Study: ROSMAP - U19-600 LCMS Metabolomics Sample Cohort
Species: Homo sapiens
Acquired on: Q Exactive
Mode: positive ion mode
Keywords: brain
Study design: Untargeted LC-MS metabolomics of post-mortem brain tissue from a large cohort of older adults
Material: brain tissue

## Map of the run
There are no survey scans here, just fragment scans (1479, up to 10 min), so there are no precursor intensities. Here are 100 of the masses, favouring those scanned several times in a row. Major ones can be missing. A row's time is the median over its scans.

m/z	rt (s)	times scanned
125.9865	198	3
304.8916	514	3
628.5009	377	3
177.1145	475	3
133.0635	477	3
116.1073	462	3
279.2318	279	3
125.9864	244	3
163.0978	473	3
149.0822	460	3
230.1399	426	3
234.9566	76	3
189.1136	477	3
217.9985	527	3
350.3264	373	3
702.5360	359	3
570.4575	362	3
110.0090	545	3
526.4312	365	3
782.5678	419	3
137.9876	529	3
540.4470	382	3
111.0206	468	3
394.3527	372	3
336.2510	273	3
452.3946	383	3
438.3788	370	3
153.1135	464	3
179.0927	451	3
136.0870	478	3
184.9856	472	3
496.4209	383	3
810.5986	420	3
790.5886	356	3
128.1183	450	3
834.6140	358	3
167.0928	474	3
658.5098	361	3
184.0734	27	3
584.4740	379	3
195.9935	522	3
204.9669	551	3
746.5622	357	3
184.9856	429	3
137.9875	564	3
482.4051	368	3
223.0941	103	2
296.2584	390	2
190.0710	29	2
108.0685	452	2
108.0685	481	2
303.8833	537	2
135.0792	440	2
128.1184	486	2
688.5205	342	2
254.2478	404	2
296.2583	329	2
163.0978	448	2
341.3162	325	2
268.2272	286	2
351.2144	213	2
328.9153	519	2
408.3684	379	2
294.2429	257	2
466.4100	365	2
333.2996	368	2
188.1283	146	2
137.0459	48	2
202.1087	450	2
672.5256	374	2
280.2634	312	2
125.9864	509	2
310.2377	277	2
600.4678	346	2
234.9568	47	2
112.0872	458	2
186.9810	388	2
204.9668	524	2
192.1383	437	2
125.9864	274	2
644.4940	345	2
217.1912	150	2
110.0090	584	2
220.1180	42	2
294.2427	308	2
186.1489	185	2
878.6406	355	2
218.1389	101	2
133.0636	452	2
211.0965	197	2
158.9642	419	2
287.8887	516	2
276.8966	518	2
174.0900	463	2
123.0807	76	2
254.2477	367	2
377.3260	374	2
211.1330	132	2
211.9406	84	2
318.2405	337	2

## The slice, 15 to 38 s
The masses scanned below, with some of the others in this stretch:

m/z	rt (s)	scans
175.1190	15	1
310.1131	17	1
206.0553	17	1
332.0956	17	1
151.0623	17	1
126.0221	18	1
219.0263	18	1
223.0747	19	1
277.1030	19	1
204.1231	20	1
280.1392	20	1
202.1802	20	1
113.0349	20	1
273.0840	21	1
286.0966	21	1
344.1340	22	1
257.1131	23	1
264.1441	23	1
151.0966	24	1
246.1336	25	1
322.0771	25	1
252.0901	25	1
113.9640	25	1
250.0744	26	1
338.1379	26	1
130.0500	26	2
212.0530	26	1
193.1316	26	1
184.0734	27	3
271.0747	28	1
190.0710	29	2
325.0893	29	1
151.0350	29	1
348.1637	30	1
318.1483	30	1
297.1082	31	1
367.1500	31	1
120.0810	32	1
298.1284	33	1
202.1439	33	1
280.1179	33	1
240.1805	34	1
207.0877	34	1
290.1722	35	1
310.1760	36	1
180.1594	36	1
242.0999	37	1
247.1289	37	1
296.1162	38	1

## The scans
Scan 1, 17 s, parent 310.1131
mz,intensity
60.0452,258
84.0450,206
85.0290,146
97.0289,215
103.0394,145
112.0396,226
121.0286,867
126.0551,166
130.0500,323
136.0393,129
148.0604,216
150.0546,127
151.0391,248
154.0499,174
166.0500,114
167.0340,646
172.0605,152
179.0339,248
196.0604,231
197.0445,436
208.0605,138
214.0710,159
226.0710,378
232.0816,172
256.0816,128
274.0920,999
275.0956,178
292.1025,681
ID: [M+H]+ of C11H19NO9; best candidate, uncertain: N-acetylneuraminate, CC(=O)NC1C(O)CC(O)(C(=O)O)OC1C(O)C(O)CO. Estimated probability 0.65. Likely class: Organooxygen compounds.
Peak assignments:
  292.1025: C11H18NO8+ (H2O lost)
  274.0920: C11H16NO7+ (2 H2O lost)
  256.0816: C11H14NO6+ (3 H2O lost)
  232.0816: C9H14NO6+ (C2H6O3 lost)
  226.0710: C10H12NO5+
  214.0710: C9H12NO5+
  208.0605: C10H10NO4+
  197.0445: C9H9O5+
  196.0604: C9H10NO4+
  179.0339: C9H7O4+
  172.0605: C7H10NO4+
  167.0340: C8H7O4+
  166.0500: C8H8NO3+
  154.0499: C7H8NO3+
  151.0391: C8H7O3+
  150.0546: C8H8NO2+
  148.0604: C5H10NO4+
  136.0393: C7H6NO2+
  130.0500: C5H8NO3+
  126.0551: C6H8NO2+
  121.0286: C7H5O2+
  112.0396: C5H6NO2+
  103.0394: C4H7O3+
  97.0289: C5H5O2+
  85.0290: C4H5O2+
  84.0450: C4H6NO+
  60.0452: C2H6NO+
Ranked candidates for C11H19NO9 [M+H]+:
  N-acetylneuraminate, CC(=O)NC1C(O)CC(O)(C(=O)O)OC1C(O)C(O)CO, p=65%
  Aceneuramic acid, CC(=O)NC(C(O)CC(=O)C(=O)O)C(O)C(O)C(O)CO, p=6%
  something else, p=29%

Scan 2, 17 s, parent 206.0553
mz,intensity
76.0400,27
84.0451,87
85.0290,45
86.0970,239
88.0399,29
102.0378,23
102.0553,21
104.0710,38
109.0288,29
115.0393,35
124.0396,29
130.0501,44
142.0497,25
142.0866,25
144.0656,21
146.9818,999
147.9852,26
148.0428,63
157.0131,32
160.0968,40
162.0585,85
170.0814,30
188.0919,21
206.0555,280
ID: [M+Na]+ of C5H14NO4P; best candidate, uncertain: Phosphocholine, C[N+](C)(C)CCOP(=O)([O-])O. Estimated probability 0.57.
Peak assignments:
  206.0555: precursor
  146.9818: C2H5NaO4P+ (C3H9N lost)
  86.0970: C5H12N+
  84.0451: C4H6NO+
Ranked candidates for C5H14NO4P [M+Na]+:
  Phosphocholine, C[N+](C)(C)CCOP(=O)([O-])O, p=57%
  something else, p=43%

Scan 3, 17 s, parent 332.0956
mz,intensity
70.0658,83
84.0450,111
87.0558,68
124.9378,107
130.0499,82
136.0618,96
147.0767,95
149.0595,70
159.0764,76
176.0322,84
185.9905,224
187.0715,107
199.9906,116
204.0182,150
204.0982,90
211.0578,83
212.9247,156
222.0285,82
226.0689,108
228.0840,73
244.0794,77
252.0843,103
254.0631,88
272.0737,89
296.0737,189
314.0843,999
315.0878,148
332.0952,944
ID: Elutes with scan 1, and the two masses fit one molecule, C11H19NO9, as [M+H]+ there and [M+Na]+ here. That would make the ion C11H19NNaO9+.

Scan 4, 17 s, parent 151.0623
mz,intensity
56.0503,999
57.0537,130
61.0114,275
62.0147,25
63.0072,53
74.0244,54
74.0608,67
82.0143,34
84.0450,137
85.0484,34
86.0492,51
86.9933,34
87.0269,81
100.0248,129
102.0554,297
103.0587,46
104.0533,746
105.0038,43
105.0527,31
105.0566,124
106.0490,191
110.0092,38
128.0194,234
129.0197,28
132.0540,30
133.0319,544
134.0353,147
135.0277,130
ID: [M+H]+ of C5H11NO2S; best candidate, uncertain: Methionine, CSCCC(N)C(=O)O. What was isolated is the M+1 isotope of that ion. Estimated probability 0.66.

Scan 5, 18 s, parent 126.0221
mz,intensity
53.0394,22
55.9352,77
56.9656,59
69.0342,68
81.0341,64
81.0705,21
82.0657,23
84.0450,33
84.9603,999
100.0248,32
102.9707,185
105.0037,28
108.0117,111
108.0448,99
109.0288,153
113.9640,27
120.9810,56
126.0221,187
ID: Ion formula C2H8NO3S+; adduct and structure open. Much of the strong signal is not assigned to this ion.

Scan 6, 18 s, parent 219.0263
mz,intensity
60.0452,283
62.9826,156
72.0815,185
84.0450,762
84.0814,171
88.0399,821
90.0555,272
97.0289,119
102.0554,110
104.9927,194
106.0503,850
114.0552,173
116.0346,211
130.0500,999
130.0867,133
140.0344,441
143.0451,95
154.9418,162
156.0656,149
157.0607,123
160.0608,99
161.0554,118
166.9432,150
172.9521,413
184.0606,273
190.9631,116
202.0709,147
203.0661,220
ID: Fragments with one fitting formula: 143.0451 C5H7N2O3+, 140.0344 C6H6NO3+, 130.0500 C5H8NO3+, 116.0346 C4H6NO3+, 114.0552 C5H8NO2+, 102.0554 C4H8NO2+, 97.0289 C5H5O2+, 88.0399 C3H6NO2+.

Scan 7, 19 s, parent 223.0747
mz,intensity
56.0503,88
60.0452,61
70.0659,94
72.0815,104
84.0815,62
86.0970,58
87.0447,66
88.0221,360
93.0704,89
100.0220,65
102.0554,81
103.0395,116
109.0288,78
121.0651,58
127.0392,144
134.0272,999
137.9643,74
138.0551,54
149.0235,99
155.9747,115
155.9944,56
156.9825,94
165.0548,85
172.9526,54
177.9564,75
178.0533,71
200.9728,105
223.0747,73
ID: Likely Cystathionine, NC(CCSCC(N)C(=O)O)C(=O)O (C7H14N2O4S, [M+H]+). Estimated probability 0.77. Likely class: Carboxylic acids and derivatives.
Peak assignments:
  223.0747: precursor
  178.0533: C6H12NO3S+ (CH3NO lost)
  138.0551: C7H8NO2+
  134.0272: C4H8NO2S+ (C3H7NO2 lost)
  127.0392: C6H7O3+
  109.0288: C6H5O2+
  103.0395: C4H7O3+
  102.0554: C4H8NO2+ (piece *CCC(N)C(=O)O)
  100.0220: C4H6NS+
  93.0704: C7H9+
  88.0221: C3H6NS+
  87.0447: C4H7O2+
  86.0970: C5H12N+
  84.0815: C5H10N+
  72.0815: C4H10N+
  70.0659: C4H8N+
  60.0452: C2H6NO+
  56.0503: C3H6N+
Ranked candidates for C7H14N2O4S [M+H]+:
  Cystathionine, NC(CCSCC(N)C(=O)O)C(=O)O, p=77%
  something else, p=23%

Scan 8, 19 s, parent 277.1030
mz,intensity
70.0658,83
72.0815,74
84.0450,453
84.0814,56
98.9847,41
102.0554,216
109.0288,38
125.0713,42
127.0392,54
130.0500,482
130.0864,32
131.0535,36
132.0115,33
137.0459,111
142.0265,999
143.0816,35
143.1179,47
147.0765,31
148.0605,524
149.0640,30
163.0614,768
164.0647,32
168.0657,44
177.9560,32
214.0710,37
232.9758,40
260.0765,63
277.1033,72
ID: [M+H]+ of C10H16N2O7; best candidate, uncertain: .gamma.-Glutamyl-L-glutamic Acid, NC(CCC(=O)NC(CCC(=O)O)C(=O)O)C(=O)O. Estimated probability 0.58. Likely class: Carboxylic acids and derivatives.
Peak assignments:
  277.1033: precursor
  260.0765: C10H14NO7+ (NH3 lost)
  168.0657: C8H10NO3+
  163.0614: C6H11O5+
  148.0605: C5H10NO4+
  143.1179: C7H15N2O+
  142.0265: C6H6O4+•
  130.0500: C5H8NO3+
  127.0392: C6H7O3+
  125.0713: C6H9N2O+
  102.0554: C4H8NO2+
  84.0814: C5H10N+
  84.0450: C4H6NO+
  72.0815: C4H10N+
  70.0658: C4H8N+
Ranked candidates for C10H16N2O7 [M+H]+:
  .gamma.-Glutamyl-L-glutamic Acid, NC(CCC(=O)NC(CCC(=O)O)C(=O)O)C(=O)O, p=58%
  Glu-glu, NC(CCC(=O)O)C(=O)NC(CCC(=O)O)C(=O)O, p=11%
  2-[(4-amino-1-carboxy-4-oxobutyl)amino]pentanedioic acid, NC(=O)CCC(NC(CCC(=O)O)C(=O)O)C(=O)O, p=3%
  something else, p=28%

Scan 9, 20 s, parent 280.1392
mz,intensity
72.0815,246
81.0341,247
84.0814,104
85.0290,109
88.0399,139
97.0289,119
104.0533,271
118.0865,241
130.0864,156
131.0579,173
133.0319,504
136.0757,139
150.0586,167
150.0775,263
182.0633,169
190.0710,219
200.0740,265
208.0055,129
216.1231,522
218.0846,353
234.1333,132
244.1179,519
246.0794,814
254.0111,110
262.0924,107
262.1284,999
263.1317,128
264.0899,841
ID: Ion formula probably C11H22NO7+. Estimated probability 0.54.
Peak assignments:
  262.1284: C11H20NO6+ (H2O lost)
  244.1179: C11H18NO5+ (2 H2O lost)
  234.1333: C10H20NO5+ (CH2O2 lost)
  216.1231: C10H18NO4+ (CH2O2 + H2O lost)
  190.0710: C7H12NO5+ (C4H10O2 lost)
  150.0775: C5H12NO4+
  136.0757: C8H10NO+
  130.0864: C6H12NO2+
  118.0865: C5H12NO2+
  97.0289: C5H5O2+
  88.0399: C3H6NO2+
  85.0290: C4H5O2+
  84.0814: C5H10N+
  81.0341: C5H5O+
  72.0815: C4H10N+
Ranked candidates for C11H21NO7 [M+H]+:
  CC(C)C(NC(C=O)C(O)C(O)C(O)CO)C(=O)O, p=24%
  CC(C)C(NCC(=O)C(O)C(O)C(O)CO)C(=O)O, p=7%
  N-(1-Deoxy-1-fructosyl)valine, CC(C)C(NCC1(O)OC(CO)C(O)C1O)C(=O)O, p=5%
  something else, p=64%

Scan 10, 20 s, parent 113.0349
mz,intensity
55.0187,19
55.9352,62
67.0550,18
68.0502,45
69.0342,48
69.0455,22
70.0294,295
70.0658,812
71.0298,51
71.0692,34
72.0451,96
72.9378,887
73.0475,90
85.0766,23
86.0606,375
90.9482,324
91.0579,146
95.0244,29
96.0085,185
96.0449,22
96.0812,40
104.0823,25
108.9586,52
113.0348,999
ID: Ion formula probably C4H5N2O2+. Much of the strong signal is not assigned to this ion.

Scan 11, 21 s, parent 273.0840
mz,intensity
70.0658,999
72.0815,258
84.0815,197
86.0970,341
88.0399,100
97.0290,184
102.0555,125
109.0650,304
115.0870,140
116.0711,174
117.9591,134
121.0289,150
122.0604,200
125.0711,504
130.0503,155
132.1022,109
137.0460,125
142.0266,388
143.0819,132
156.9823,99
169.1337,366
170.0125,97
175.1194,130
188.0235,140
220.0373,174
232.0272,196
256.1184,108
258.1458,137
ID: Fragments with one fitting formula: 143.0819 C6H11N2O2+, 137.0460 C5H5N4O+, 132.1022 C6H14NO2+, 130.0503 C5H8NO3+, 125.0711 C6H9N2O+, 122.0604 C7H8NO+, 116.0711 C5H10NO2+, 115.0870 C5H11N2O+, 109.0650 C7H9O+, 102.0555 C4H8NO2+, 97.0290 C5H5O2+, 88.0399 C3H6NO2+, 86.0970 C5H12N+. Possible markers: 86.0970 (leucine or isoleucine immonium).

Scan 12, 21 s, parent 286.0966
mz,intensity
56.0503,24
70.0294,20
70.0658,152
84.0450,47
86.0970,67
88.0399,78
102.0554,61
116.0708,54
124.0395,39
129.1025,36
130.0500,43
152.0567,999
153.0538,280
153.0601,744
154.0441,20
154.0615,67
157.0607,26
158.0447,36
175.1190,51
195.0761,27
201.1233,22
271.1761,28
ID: Fragments with one fitting formula: 116.0708 C5H10NO2+, 102.0554 C4H8NO2+, 88.0399 C3H6NO2+, 86.0970 C5H12N+.

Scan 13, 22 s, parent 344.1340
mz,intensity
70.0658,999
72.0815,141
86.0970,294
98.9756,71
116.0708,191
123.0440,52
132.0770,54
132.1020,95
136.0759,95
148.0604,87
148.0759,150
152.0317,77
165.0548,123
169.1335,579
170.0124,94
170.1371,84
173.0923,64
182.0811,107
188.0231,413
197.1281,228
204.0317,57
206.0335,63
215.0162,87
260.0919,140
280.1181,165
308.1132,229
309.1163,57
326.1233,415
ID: C15H22NO8+; most likely C15H21NO8 as [M+H]+. No structure assigned. Estimated probability 0.87.
Peak assignments:
  308.1132: C15H18NO6+ (2 H2O lost)
  280.1181: C14H18NO5+ (CH2O2 + H2O lost)
  260.0919: C14H14NO4+
  182.0811: C9H12NO3+
  165.0548: C9H9O3+
  148.0759: C9H10NO+
  148.0604: C5H10NO4+
  136.0759: C8H10NO+
  132.1020: C6H14NO2+
  123.0440: C7H7O2+
  116.0708: C5H10NO2+
  86.0970: C5H12N+
  72.0815: C4H10N+
  70.0658: C4H8N+

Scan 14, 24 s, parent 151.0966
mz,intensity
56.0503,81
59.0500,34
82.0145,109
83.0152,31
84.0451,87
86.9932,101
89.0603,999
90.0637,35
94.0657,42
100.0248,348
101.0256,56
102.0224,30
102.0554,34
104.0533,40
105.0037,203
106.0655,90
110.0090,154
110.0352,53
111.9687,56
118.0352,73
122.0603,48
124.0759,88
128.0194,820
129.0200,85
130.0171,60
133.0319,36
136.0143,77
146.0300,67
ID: Likely Triethylene glycol, OCCOCCOCCO (C6H14O4, [M+H]+). Much of the strong signal is not assigned to this ion.

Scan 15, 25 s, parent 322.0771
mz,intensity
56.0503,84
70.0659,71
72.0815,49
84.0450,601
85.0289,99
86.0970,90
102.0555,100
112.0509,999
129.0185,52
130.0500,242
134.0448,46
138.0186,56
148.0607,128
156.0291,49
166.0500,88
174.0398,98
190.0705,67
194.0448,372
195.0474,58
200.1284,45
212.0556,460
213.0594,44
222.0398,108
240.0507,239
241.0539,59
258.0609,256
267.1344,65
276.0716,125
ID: C11H16NO10+; most likely C11H15NO10 as [M+H]+. No structure assigned. Estimated probability 0.98. Likely class: Carboxylic acids and derivatives.
Peak assignments:
  276.0716: C10H14NO8+ (CH2O2 lost)
  258.0609: C10H12NO7+ (CH2O2 + H2O lost)
  240.0507: C10H10NO6+
  222.0398: C10H8NO5+
  212.0556: C9H10NO5+
  194.0448: C9H8NO4+
  190.0705: C7H12NO5+
  174.0398: C6H8NO5+
  166.0500: C8H8NO3+
  156.0291: C6H6NO4+
  148.0607: C5H10NO4+
  138.0186: C6H4NO3+
  134.0448: C4H8NO4+
  130.0500: C5H8NO3+
  129.0185: C5H5O4+
  102.0555: C4H8NO2+
  86.0970: C5H12N+
  85.0289: C4H5O2+
  84.0450: C4H6NO+
  72.0815: C4H10N+
  70.0659: C4H8N+
  56.0503: C3H6N+
Ranked candidates for C11H15NO10 [M+H]+:
  O=C(O)CCC(NC(=O)CC(O)(CC(=O)O)C(=O)O)C(=O)O, p=6%
  O=C(O)CCC(NC(=O)C(O)(CC(=O)O)CC(=O)O)C(=O)O, p=5%
  something else, p=89%

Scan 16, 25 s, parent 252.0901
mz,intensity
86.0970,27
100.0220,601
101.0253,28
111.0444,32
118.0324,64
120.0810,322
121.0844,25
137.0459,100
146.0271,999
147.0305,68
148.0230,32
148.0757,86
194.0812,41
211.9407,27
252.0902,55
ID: Candidate ion formulas, none certain: C9H18NO5S+ 0.77. The first would be C9H17NO5S as [M+H]+. Assuming C9H18NO5S+: fragment formulas: 148.0757 C9H10NO+, 146.0271 C5H8NO2S+, 120.0810 C8H10N+, 118.0324 C4H8NOS+, 100.0220 C4H6NS+.

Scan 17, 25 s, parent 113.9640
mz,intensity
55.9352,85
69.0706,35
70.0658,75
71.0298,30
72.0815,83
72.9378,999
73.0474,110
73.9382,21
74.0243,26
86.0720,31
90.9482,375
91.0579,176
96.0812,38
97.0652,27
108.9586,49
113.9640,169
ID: Reads as iron adduct ion (FeC2H4NO+). Estimated probability 0.97.

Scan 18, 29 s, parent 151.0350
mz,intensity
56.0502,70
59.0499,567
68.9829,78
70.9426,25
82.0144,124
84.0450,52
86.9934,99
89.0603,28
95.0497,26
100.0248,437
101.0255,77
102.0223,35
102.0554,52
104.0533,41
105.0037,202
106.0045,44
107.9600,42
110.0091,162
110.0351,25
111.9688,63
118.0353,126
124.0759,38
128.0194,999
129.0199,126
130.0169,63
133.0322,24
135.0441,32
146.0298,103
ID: Reads as magnesium adduct ion (MgC5H7N2O2+). A better scan would help confirm this. Estimated probability 0.77.

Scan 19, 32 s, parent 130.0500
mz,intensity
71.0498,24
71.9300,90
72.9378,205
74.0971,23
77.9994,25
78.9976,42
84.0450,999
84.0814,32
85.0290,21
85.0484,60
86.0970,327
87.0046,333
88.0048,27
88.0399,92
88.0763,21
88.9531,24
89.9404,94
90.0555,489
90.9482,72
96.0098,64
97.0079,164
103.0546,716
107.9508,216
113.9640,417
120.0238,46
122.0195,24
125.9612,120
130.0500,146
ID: Ion formula probably C5H8NO3+. Much of the strong signal is not assigned to this ion.

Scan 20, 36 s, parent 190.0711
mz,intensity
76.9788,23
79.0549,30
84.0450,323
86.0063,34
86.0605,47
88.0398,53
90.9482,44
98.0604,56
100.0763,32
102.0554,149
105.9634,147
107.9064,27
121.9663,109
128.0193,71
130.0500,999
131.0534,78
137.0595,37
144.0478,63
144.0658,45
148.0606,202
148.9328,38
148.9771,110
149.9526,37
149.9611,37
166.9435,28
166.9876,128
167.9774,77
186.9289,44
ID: [M+H]+ of C7H11NO5; best candidate, uncertain: N-acetyl-dl-glutamic acid, CC(=O)NC(CCC(=O)O)C(=O)O. Estimated probability 0.56. Likely class: Carboxylic acids and derivatives.
Peak assignments:
  148.0606: C5H10NO4+ (C2H2O lost)
  144.0658: C6H10NO3+ (CH2O2 lost)
  130.0500: C5H8NO3+ (C2H4O2 lost)
  102.0554: C4H8NO2+ (C3H4O3 lost)
  98.0604: C5H8NO+ (C2H4O4 lost)
  88.0398: C3H6NO2+
  86.0605: C4H8NO+
  84.0450: C4H6NO+
Ranked candidates for C7H11NO5 [M+H]+:
  N-acetyl-dl-glutamic acid, CC(=O)NC(CCC(=O)O)C(=O)O, p=56%
  something else, p=44%

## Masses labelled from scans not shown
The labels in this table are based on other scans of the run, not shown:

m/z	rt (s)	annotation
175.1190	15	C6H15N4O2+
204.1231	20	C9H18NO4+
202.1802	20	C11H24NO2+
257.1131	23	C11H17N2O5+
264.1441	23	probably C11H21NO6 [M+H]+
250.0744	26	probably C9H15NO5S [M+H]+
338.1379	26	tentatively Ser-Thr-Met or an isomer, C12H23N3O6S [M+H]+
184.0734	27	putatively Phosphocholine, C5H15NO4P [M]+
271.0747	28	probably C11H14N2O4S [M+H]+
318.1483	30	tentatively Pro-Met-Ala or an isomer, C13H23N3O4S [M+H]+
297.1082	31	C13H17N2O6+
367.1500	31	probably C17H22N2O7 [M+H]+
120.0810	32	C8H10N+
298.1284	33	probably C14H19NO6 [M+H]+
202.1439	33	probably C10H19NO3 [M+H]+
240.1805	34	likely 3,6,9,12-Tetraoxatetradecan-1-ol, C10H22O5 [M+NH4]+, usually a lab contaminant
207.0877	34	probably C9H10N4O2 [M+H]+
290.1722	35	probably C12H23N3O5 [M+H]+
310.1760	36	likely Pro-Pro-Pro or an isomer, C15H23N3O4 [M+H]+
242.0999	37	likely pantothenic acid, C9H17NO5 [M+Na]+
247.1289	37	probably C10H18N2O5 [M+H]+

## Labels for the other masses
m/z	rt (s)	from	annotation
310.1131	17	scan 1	tentatively N-acetylneuraminate, C11H19NO9 [M+H]+
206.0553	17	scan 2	tentatively Phosphocholine, C5H14NO4P [M+Na]+
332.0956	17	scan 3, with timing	probably [M+Na]+ of the molecule that gives 310.1131 (tentatively N-acetylneuraminate)
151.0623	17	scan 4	perhaps an isotope peak of C5H12NO2S+
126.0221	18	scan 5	probably C2H8NO3S+ (the spectrum may be mixed)
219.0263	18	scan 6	unknown
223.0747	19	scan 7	likely Cystathionine, C7H14N2O4S [M+H]+
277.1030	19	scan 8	tentatively .gamma.-Glutamyl-L-glutamic Acid, C10H16N2O7 [M+H]+
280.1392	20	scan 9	tentatively C11H22NO7+
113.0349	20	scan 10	tentatively C4H5N2O2+ (the spectrum may be mixed)
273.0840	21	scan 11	unknown
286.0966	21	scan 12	unknown
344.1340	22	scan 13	probably C15H21NO8 [M+H]+
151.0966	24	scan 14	likely Triethylene glycol, C6H14O4 [M+H]+ (the spectrum may be mixed), usually a lab contaminant
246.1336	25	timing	probably [M+H-H2O]+ of the molecule that gives 264.1441 (C11H21NO6)
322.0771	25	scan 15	probably C11H15NO10 [M+H]+
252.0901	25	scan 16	unknown
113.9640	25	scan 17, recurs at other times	probably an iron adduct ion (perhaps background, or a peak's tail)
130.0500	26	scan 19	tentatively C5H8NO3+ (the spectrum may be mixed)
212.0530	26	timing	probably [M+Na]+ of the molecule that gives 190.0710 (tentatively N-acetyl-dl-glutamic acid)
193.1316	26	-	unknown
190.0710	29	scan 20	tentatively N-acetyl-dl-glutamic acid, C7H11NO5 [M+H]+
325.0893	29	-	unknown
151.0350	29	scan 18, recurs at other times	probably a magnesium adduct ion (perhaps background, or a peak's tail)
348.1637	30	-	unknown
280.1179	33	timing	probably [M+H-H2O]+ of the molecule that gives 298.1284 (C14H19NO6)
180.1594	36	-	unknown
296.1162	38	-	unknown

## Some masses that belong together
- At 17 s, 2 masses probably come from one molecule, tentatively N-acetylneuraminate (C11H19NO9): 310.1131 [M+H]+ and 332.0956 [M+Na]+.
- At 23 s, 2 masses probably come from one molecule, C11H21NO6: 264.1441 [M+H]+ and 246.1336 [M+H-H2O]+.
- At 29 s, 2 masses probably come from one molecule, tentatively N-acetyl-dl-glutamic acid (C7H11NO5): 190.0710 [M+H]+ and 212.0530 [M+Na]+.
- At 33 s, 2 masses probably come from one molecule, C14H19NO6: 298.1284 [M+H]+ and 280.1179 [M+H-H2O]+.